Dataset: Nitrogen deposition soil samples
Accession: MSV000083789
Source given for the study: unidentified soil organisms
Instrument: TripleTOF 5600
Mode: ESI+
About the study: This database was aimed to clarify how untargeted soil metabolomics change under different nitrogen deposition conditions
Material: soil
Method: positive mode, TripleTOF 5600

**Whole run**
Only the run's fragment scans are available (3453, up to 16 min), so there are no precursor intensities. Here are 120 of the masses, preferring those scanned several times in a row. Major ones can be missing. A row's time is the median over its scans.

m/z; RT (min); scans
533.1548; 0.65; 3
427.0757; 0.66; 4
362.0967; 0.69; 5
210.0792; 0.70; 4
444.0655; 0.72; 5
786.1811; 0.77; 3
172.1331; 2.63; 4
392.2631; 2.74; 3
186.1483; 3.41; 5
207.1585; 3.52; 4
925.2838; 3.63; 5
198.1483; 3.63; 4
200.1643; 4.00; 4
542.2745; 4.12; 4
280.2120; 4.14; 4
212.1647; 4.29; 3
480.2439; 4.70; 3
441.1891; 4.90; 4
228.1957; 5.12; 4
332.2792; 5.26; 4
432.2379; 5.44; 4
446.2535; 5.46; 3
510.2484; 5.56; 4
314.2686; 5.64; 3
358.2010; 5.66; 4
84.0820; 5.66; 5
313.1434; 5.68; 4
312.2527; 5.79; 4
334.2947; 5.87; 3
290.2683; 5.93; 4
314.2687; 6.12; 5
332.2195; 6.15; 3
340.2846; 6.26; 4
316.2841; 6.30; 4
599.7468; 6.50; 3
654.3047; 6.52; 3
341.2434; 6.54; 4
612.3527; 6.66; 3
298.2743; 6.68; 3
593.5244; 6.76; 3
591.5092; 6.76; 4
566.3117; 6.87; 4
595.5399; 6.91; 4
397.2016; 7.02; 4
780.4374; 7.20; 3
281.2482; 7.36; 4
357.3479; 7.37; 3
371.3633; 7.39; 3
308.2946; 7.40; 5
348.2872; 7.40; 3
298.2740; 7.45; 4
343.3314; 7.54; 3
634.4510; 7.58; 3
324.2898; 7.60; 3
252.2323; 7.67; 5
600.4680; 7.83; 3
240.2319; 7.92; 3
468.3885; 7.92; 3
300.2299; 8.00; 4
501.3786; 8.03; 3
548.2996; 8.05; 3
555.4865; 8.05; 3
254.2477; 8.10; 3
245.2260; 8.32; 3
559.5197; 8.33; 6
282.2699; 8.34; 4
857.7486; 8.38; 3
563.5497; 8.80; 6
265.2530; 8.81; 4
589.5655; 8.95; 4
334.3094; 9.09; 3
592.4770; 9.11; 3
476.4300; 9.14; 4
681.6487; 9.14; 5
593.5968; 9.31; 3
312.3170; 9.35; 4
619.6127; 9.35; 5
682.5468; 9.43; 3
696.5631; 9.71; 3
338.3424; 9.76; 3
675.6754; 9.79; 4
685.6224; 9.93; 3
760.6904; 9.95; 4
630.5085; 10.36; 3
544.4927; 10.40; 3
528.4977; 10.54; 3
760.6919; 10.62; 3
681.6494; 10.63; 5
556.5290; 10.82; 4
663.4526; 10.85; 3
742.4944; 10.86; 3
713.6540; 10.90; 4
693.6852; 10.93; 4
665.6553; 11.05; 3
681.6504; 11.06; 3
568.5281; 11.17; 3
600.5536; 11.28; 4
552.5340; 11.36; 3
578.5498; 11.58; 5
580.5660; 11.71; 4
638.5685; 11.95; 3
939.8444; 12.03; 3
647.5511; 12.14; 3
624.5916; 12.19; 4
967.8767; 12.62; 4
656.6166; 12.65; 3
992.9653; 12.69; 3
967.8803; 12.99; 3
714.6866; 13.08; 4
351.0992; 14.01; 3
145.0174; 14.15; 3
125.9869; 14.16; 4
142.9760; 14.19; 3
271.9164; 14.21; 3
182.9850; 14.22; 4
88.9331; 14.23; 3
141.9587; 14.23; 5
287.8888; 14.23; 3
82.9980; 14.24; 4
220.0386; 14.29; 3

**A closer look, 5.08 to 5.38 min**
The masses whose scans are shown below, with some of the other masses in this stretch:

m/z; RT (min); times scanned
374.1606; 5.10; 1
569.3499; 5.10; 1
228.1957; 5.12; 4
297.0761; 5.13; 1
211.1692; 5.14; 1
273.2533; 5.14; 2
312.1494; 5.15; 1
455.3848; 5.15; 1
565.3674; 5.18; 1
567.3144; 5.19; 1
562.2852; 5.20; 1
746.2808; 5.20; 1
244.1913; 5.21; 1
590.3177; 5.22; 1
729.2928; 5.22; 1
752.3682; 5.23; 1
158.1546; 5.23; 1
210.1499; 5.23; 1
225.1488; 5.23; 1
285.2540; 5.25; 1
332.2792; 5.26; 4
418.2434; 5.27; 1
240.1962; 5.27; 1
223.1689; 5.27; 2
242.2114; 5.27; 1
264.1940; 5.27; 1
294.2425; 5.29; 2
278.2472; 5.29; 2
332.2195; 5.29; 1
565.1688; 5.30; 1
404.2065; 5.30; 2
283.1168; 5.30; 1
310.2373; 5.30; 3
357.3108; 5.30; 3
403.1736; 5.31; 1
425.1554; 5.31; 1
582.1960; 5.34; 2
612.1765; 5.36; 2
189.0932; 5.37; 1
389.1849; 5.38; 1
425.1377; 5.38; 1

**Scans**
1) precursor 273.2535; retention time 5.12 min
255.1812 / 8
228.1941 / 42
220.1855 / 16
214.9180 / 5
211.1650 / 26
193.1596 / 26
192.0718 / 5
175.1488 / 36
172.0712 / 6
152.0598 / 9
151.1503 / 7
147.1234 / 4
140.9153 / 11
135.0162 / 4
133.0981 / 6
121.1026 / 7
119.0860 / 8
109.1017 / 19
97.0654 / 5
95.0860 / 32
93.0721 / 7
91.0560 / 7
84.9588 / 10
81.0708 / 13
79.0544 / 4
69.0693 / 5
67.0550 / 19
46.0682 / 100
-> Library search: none. No confident formula. By mass alone: 69.0693 C5H9+, 67.0550 C5H7+.

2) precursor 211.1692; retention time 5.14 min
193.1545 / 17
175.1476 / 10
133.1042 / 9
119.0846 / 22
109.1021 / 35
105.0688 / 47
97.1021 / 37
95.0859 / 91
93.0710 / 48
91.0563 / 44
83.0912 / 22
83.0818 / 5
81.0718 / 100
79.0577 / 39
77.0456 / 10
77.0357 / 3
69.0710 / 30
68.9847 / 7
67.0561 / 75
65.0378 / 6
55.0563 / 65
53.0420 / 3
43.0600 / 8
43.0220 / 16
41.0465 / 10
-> Composition C13H23O2+; not identified further. A better scan would help confirm this. Some main peaks are unassigned, so the spectrum may be mixed.

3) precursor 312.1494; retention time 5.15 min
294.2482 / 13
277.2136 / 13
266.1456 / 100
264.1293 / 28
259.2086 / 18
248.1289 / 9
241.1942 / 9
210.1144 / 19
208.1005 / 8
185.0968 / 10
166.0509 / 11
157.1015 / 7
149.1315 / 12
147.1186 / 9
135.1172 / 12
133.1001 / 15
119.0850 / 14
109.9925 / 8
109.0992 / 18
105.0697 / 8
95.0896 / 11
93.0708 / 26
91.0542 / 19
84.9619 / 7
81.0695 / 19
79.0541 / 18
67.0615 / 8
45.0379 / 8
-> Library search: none. No confident formula. By mass alone: 157.1015 C12H13+, 135.1172 C10H15+, 119.0850 C9H11+, 105.0697 C8H9+, 93.0708 C7H9+, 91.0542 C7H7+, 81.0695 C6H9+, 79.0541 C6H7+. Often a marker: 91.0542 (benzyl or tropylium); isomers are possible.

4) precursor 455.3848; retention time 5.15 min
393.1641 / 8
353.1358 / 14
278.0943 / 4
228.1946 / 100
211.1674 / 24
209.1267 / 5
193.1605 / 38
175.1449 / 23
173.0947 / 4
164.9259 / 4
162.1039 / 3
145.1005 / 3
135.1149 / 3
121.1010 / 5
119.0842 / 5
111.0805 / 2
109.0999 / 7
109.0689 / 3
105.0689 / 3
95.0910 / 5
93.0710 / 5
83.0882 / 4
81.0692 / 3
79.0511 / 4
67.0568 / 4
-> Best ion formula, uncertain: C26H51N2O4+. The call may need more than this one scan.
Peak assignments: 121.1010 = C9H13+ | 175.1449 = C8H19N2O2+ | 228.1946 = C13H26NO2+

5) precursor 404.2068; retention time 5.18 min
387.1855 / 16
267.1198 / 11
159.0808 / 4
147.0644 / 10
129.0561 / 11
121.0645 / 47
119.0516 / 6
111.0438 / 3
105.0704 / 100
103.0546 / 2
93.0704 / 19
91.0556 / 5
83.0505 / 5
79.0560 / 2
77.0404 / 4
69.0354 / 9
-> Likely formula C22H26O6 ([M+NH4]+, ion C22H30NO6+).
Peak assignments: 93.0704 = C7H9+ | 105.0704 = C8H9+ | 121.0645 = C8H9O+ | 147.0644 = C6H11O4+
Structure candidates for C22H26O6 [M+NH4]+, most likely first: Cc1ccc(C2OC3COC(c4ccc(C)cc4)OC3C(C(O)CO)O2)cc1, p=0.47 | Cc1ccc(C2OCC(C(O)C(O)C3COC(c4ccc(C)cc4)O3)O2)cc1, p=0.09 | Cc1ccccc1C1OC2COC(c3ccccc3C)OC2C(C(O)CO)O1, p=0.04 | Cc1ccc(C2OCC(C3OC(c4ccc(C)cc4)OC3C(O)CO)O2)cc1, p=0.03 | not listed, p=0.37

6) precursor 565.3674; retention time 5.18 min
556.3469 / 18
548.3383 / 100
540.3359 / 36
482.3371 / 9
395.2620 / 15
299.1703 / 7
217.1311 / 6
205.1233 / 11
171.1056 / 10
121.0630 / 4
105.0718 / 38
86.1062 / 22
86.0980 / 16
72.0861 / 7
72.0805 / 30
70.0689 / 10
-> Best ion formula, uncertain: C31H53N2O5S+.
Peak assignments: 72.0805 = C4H10N+ | 205.1233 = C13H17O2+ | 395.2620 = C23H39O3S+ (loss of C8H14N2O2) | 548.3383 = C31H50NO5S+ (loss of NH3)

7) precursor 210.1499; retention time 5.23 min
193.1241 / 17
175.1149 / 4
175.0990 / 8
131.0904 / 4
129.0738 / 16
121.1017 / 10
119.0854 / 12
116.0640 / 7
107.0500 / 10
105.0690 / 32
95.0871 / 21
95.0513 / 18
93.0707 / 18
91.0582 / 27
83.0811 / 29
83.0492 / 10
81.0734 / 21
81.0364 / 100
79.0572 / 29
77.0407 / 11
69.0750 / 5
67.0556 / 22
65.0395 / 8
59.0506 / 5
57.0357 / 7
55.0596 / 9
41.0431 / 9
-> Composition C12H20NO2+; not identified further. A better scan would help confirm this. Some main peaks are unassigned, so the spectrum may be mixed.

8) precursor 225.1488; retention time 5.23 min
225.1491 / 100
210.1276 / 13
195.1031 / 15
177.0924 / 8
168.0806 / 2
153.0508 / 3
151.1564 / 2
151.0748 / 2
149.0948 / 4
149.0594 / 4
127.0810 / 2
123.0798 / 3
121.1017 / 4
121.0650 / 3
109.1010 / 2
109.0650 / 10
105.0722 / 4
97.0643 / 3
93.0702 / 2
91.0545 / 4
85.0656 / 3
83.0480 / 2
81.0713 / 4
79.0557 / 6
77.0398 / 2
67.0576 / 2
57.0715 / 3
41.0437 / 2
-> Composition C13H21O3+; not identified further. A better scan would help confirm this.

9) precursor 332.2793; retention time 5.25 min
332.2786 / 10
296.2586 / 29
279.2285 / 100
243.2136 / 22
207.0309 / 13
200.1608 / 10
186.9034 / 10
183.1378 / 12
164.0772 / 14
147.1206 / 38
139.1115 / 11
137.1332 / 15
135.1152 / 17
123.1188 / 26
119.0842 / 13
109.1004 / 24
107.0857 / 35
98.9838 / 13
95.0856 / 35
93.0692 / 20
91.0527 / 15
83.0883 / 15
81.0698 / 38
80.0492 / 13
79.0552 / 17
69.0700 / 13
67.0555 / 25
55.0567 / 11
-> Best ion formula, uncertain: C18H38NO4+. A better scan would help confirm this.

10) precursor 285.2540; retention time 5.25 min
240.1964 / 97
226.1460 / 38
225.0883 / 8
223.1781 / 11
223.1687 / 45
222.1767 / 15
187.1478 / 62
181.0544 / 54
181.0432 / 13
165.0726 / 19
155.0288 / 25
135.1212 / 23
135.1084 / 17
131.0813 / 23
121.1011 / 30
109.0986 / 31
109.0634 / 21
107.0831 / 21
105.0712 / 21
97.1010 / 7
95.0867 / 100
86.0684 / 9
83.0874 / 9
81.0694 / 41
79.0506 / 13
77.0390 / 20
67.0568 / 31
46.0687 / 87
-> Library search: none. No confident formula. Mass differences fit C2H7N to 240.1964. By mass alone: 131.0813 C5H11N2O2+, 121.1011 C9H13+, 97.1010 C7H13+, 81.0694 C6H9+, 77.0390 C6H5+.

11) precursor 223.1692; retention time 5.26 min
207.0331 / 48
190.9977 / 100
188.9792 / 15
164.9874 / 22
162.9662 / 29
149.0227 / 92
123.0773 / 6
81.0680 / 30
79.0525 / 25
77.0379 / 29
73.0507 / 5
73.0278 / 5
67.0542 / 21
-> Best ion formula, uncertain: C14H23O2+. Some main peaks are unassigned, so the spectrum may be mixed.

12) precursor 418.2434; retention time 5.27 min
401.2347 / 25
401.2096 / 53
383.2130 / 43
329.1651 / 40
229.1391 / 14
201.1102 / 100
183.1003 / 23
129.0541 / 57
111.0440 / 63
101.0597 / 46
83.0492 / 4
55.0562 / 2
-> Composition C20H36NO8+; not identified further. A better scan would help confirm this.

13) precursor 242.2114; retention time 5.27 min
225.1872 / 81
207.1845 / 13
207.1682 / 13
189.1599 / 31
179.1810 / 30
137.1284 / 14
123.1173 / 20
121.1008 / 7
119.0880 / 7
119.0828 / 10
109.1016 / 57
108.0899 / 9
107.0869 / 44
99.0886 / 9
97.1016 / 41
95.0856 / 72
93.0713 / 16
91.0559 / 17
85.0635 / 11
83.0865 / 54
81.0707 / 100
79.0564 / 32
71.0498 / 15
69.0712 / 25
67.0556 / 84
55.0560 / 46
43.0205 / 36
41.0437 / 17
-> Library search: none. No confident formula. By mass alone: 123.1173 C9H15+, 109.1016 C8H13+, 97.1016 C7H13+, 95.0856 C7H11+, 83.0865 C6H11+, 81.0707 C6H9+, 71.0498 C4H7O+.

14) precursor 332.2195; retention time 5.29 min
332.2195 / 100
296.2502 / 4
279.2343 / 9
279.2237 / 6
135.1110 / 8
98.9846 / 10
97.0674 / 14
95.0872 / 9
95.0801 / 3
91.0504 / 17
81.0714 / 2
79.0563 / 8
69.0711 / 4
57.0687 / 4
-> Composition C18H31NNaO3+; not identified further. This ion alone may not settle the call.

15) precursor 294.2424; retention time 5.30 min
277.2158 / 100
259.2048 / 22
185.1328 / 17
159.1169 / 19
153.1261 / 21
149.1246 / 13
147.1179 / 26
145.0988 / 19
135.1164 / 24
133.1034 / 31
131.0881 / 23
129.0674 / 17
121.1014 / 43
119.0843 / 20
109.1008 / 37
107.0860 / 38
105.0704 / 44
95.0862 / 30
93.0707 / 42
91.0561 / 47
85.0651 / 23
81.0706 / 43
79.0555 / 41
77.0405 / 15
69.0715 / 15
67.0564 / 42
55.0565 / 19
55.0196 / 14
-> Best ion formula, uncertain: C18H32NO2+.
Peak assignments: 81.0706 = C6H9+ | 85.0651 = C5H9O+ | 93.0707 = C7H9+ | 95.0862 = C7H11+ (loss of C11H21NO2) | 105.0704 = C8H9+ (loss of C10H23NO2) | 107.0860 = C8H11+ (loss of C10H21NO2) | 109.1008 = C8H13+ (loss of C10H19NO2) | 121.1014 = C9H13+ (loss of C9H19NO2) | 135.1164 = C10H15+ (loss of C8H17NO2) | 159.1169 = C12H15+ | 259.2048 = C18H27O+ (loss of H2O + NH3) | 277.2158 = C18H29O2+ (loss of NH3)

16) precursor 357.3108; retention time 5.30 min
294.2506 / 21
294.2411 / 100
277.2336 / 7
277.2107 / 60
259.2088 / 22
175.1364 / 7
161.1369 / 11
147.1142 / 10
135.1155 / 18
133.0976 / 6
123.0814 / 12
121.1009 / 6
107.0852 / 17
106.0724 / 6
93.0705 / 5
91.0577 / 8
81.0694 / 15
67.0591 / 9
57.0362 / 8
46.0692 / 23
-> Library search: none. No confident formula. By mass alone: 123.0814 C8H11O+, 121.1009 C9H13+, 107.0852 C8H11+, 93.0705 C7H9+, 81.0694 C6H9+.

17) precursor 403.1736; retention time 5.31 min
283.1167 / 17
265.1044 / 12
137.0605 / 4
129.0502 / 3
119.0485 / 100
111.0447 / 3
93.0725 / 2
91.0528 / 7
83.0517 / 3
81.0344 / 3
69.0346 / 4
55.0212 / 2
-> Likely formula C22H26O7 ([M+H]+, ion C22H27O7+).
Peak assignments: 119.0485 = C8H7O+ | 137.0605 = C8H9O2+ | 283.1167 = C14H19O6+ (loss of C8H8O)

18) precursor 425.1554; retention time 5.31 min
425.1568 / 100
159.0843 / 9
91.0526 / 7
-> Elutes with scan 17, and the two masses fit one molecule, C22H26O7, as [M+H]+ there and [M+Na]+ here. The ion is then C22H26NaO7+.

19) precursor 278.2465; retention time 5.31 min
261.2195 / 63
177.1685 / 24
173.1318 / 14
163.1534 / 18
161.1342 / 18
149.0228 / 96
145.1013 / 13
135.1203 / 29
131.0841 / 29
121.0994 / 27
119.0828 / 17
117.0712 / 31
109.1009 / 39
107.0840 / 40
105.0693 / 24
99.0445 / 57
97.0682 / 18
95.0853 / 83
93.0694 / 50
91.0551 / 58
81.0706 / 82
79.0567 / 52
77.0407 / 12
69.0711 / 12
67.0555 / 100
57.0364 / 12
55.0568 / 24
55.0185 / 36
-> Best ion formula, uncertain: C18H32NO+. This ion alone may not settle the call.

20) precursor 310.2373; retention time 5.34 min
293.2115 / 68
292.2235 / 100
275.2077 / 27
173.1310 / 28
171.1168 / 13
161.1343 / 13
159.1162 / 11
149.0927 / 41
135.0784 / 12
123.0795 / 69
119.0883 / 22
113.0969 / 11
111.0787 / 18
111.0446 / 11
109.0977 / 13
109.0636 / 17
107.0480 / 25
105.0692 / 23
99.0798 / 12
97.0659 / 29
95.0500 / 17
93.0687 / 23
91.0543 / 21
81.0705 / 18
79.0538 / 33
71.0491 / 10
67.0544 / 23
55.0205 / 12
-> Composition C18H32NO3+; not identified further.
Peak assignments: 67.0544 = C5H7+ | 71.0491 = C4H7O+ | 79.0538 = C6H7+ | 81.0705 = C6H9+ | 91.0543 = C7H7+ | 93.0687 = C7H9+ | 95.0500 = C6H7O+ | 99.0798 = C6H11O+ | 105.0692 = C8H9+ | 107.0480 = C7H7O+ | 111.0446 = C6H7O2+ (loss of C12H25NO) | 113.0969 = C7H13O+ (loss of C11H19NO2) | 123.0795 = C8H11O+ (loss of C10H21NO2) | 159.1162 = C12H15+ | 293.2115 = C18H29O3+ (loss of NH3)

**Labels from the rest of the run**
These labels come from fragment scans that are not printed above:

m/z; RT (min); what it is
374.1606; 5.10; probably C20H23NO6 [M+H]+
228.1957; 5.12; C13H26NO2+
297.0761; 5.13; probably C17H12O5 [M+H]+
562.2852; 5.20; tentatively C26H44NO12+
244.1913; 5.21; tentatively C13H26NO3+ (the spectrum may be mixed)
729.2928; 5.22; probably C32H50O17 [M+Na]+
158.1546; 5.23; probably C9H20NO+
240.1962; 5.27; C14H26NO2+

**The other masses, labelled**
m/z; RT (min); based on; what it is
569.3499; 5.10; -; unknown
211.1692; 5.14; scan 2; probably C13H23O2+ (the spectrum may be mixed)
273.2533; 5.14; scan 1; unknown
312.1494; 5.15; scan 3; unknown
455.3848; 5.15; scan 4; tentatively C26H51N2O4+
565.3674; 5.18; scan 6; tentatively C31H53N2O5S+
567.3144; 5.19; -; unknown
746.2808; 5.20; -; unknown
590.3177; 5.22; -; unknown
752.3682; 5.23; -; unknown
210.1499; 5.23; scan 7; probably C12H20NO2+ (the spectrum may be mixed)
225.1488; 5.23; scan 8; probably C13H21O3+
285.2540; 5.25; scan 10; unknown
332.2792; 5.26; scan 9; tentatively C18H38NO4+
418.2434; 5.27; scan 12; probably C20H36NO8+
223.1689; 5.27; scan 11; tentatively C14H23O2+ (the spectrum may be mixed)
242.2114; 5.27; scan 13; unknown
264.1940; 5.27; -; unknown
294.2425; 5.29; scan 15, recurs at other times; tentatively C18H32NO2+ (perhaps background, or a peak's tail)
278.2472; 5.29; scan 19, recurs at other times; tentatively C18H32NO+ (perhaps background, or a peak's tail)
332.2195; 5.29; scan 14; probably C18H31NNaO3+
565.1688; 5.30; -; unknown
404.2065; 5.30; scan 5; probably C22H26O6 [M+NH4]+
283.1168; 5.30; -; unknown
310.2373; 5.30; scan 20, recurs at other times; C18H32NO3+ (perhaps background, or a peak's tail)
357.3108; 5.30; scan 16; unknown
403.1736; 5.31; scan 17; probably C22H26O7 [M+H]+
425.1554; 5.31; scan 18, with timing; probably [M+Na]+ of the molecule that gives 403.1736 (C22H26O7)
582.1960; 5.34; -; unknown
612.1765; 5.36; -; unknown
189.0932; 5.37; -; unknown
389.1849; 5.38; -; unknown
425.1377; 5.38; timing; probably [M+K]+ of the molecule that gives 404.2065 (C22H26O6)

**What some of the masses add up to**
- At 5.30 min, 2 masses probably come from one molecule, C22H26O6: 404.2065 [M+NH4]+ and 425.1377 [M+K]+.
- At 5.31 min, 2 masses probably come from one molecule, C22H26O7: 403.1736 [M+H]+ and 425.1554 [M+Na]+.